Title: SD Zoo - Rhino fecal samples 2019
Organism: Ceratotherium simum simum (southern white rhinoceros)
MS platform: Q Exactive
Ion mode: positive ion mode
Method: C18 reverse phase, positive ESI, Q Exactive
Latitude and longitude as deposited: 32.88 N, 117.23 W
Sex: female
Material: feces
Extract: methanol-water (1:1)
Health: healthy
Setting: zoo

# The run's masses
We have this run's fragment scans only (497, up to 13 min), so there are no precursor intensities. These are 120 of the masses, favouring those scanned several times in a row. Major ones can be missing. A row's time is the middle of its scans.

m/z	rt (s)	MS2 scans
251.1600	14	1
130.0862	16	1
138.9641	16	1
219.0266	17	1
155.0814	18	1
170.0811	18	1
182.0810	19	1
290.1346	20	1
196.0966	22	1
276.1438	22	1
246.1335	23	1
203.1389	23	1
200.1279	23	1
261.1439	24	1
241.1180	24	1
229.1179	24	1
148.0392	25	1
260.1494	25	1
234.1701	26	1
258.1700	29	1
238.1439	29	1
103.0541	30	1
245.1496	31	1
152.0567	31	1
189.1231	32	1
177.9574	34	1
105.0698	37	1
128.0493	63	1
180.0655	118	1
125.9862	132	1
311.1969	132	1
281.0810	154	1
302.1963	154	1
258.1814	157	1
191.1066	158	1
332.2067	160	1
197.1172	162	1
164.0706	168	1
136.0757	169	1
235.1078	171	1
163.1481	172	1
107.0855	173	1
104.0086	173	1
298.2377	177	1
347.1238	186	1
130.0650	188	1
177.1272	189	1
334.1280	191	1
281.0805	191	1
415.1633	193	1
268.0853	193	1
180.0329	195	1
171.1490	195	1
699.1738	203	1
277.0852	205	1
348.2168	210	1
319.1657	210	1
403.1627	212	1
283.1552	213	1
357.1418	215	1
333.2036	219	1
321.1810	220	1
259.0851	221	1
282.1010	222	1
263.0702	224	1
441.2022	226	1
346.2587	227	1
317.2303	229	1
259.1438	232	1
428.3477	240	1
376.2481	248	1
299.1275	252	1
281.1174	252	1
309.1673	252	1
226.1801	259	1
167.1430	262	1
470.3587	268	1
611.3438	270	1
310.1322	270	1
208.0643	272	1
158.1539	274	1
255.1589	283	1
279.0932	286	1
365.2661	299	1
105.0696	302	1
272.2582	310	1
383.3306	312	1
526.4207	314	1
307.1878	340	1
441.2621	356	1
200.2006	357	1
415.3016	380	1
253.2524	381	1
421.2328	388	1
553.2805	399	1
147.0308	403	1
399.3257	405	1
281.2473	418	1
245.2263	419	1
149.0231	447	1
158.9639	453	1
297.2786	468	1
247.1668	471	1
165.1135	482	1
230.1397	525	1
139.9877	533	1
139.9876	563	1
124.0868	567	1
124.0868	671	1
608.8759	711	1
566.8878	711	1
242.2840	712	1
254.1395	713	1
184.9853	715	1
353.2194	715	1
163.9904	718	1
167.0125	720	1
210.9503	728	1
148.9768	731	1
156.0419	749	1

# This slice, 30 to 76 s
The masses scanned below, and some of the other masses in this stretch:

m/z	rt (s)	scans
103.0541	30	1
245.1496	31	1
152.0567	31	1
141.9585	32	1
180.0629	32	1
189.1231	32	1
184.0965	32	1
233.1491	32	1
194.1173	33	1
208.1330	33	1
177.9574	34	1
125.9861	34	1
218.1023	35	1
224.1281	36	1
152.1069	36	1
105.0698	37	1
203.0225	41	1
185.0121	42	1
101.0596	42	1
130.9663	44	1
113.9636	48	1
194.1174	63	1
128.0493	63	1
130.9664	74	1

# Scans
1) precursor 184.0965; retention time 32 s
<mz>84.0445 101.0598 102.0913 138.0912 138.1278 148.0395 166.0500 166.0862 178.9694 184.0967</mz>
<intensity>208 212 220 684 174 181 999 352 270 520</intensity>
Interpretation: The ion is C9H14NO3+.
Assigned peaks: 184.0967: precursor; 166.0862: C9H12NO2+ (H2O lost); 138.0912: C8H12NO+ (CH2O2 lost); 102.0913: C5H12NO+ (C4H2O2 lost); 101.0598: C5H9O2+ (C4H5NO lost); 84.0445: C4H6NO+ (C5H8O2 lost)

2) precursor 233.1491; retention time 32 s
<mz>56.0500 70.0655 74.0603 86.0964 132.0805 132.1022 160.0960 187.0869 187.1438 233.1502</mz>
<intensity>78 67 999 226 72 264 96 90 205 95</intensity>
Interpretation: Ion C10H21N2O4+, likely [M+H]+ of C10H20N2O4; structure open. Class: Carboxylic acids and derivatives.
Assigned peaks: 233.1502: precursor; 187.1438: C9H19N2O2+ (CH2O2 lost); 160.0960: C7H14NO3+ (C3H7NO lost); 132.1022: C6H14NO2+ (C4H7NO2 lost); 132.0805: C9H10N+; 86.0964: C5H12N+ (C5H9NO4 lost); 74.0603: C3H8NO+ (C7H13NO3 lost); 70.0655: C4H8N+ (C6H13NO4 lost); 56.0500: C3H6N+ (C7H15NO4 lost)

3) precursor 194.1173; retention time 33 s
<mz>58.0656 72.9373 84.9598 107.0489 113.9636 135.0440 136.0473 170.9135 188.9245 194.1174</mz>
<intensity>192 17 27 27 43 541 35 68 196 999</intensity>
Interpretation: [M]+ of C11H16NO2; best candidate, uncertain: (4-carboxyphenyl)methyl-trimethylazanium, C[N+](C)(C)Cc1ccc(C(=O)O)cc1.
Assigned peaks: 194.1174: precursor; 135.0440: C8H7O2+ (C3H9N lost); 107.0489: C7H7O+ (C4H9NO lost); 58.0656: C3H8N+ (C8H8O2 lost)
Possible structures for C11H16NO2 [M]+ (probability): (4-carboxyphenyl)methyl-trimethylazanium, C[N+](C)(C)Cc1ccc(C(=O)O)cc1 0.67; (3-carboxyphenyl)methyl-trimethylazanium, C[N+](C)(C)Cc1cccc(C(=O)O)c1 0.03; none of these 0.30

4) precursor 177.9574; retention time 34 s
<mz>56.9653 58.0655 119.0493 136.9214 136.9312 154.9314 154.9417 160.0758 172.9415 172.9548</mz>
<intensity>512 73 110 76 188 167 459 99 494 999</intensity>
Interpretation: Likely inorganic or metal-containing ion.

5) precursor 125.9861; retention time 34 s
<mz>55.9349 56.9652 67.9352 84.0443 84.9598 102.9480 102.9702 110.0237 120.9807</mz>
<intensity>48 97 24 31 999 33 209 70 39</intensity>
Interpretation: Reads as calcium adduct ion (CaC3H4NO2+).

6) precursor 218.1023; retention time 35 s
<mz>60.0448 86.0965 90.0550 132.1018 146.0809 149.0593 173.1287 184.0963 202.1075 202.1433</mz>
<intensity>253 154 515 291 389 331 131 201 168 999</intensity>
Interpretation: Ion formula probably C9H16NO5+. Another ion of the same compound would help confirm this.

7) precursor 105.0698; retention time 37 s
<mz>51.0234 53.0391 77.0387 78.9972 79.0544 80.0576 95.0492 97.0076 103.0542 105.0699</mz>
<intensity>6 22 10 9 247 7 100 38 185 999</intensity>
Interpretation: The ion is C8H9+.

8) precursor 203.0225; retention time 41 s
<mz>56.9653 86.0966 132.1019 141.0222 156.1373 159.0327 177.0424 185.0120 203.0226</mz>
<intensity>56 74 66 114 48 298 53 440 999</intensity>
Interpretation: Reads as calcium adduct ion (CaC6H11O5+).

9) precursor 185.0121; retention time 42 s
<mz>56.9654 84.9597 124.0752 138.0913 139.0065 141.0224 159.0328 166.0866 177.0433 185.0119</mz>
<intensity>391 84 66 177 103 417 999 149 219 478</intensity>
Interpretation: Reads as calcium adduct ion (CaC6H9O4+).

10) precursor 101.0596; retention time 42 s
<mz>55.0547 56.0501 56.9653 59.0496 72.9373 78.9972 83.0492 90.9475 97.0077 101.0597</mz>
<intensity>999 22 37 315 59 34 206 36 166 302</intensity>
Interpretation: [M+H]+ of C5H8O2; best candidate, uncertain: 5-valerolactone, O=C1CCCCO1. Class: Lactones.
Assigned peaks: 101.0597: precursor; 83.0492: C5H7O+ (H2O lost); 59.0496: C3H7O+ (C2H2O lost); 55.0547: C4H7+ (CH2O2 lost)
Possible structures for C5H8O2 [M+H]+ (probability): 5-valerolactone, O=C1CCCCO1 0.64; Gamma-Valerolactone, CC1CCC(=O)O1 0.05; none of these 0.31

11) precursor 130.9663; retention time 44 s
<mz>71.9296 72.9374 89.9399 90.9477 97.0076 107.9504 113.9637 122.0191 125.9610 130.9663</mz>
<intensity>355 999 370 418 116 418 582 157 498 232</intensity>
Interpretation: Likely inorganic or metal-containing ion.

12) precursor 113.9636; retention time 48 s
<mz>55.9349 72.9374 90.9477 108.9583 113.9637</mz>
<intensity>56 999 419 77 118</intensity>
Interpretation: Likely inorganic or metal-containing ion.

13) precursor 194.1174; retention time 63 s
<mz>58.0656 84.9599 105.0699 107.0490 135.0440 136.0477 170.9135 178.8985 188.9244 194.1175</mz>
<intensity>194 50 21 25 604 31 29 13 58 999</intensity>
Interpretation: [M]+ of C11H16NO2; best candidate, uncertain: (4-carboxyphenyl)methyl-trimethylazanium, C[N+](C)(C)Cc1ccc(C(=O)O)cc1.
Assigned peaks: 194.1175: precursor; 135.0440: C8H7O2+ (C3H9N lost); 107.0490: C7H7O+ (C4H9NO lost); 58.0656: C3H8N+ (C8H8O2 lost)
Possible structures for C11H16NO2 [M]+ (probability): (4-carboxyphenyl)methyl-trimethylazanium, C[N+](C)(C)Cc1ccc(C(=O)O)cc1 0.56; (3-carboxyphenyl)methyl-trimethylazanium, C[N+](C)(C)Cc1cccc(C(=O)O)c1 0.06; none of these 0.38

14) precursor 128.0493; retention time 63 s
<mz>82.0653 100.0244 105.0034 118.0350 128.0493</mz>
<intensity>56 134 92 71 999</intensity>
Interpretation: Ion formula probably C9H6N+. Another ion of the same compound would help confirm this.

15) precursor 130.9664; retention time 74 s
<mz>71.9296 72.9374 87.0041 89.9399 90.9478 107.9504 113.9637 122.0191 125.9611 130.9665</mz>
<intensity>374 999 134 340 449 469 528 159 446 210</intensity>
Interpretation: Likely inorganic or metal-containing ion.

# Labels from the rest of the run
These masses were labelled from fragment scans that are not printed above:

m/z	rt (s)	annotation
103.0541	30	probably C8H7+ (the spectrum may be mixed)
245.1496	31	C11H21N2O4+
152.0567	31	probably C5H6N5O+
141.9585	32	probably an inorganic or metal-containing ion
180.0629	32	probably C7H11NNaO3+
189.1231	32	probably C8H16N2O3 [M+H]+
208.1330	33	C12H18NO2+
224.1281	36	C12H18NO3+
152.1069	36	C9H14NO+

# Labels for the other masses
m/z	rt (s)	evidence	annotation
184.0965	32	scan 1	C9H14NO3+
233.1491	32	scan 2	probably C10H20N2O4 [M+H]+
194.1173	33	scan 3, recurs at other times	tentatively (4-carboxyphenyl)methyl-trimethylazanium, C11H16NO2 [M]+, usually a lab contaminant (perhaps background, or a peak's tail)
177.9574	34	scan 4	probably an inorganic or metal-containing ion
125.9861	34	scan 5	probably a calcium adduct ion
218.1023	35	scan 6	tentatively C9H16NO5+
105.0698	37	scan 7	probably C8H9+
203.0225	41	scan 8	probably a calcium adduct ion
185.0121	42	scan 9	probably a calcium adduct ion
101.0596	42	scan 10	tentatively 5-valerolactone, C5H8O2 [M+H]+
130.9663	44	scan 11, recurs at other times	probably an inorganic or metal-containing ion (perhaps background, or a peak's tail)
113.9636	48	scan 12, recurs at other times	probably an inorganic or metal-containing ion (perhaps background, or a peak's tail)
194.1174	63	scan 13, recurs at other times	tentatively (4-carboxyphenyl)methyl-trimethylazanium, C11H16NO2 [M]+, usually a lab contaminant (perhaps background, or a peak's tail)
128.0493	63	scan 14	tentatively C9H6N+
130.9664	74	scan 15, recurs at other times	probably an inorganic or metal-containing ion (perhaps background, or a peak's tail)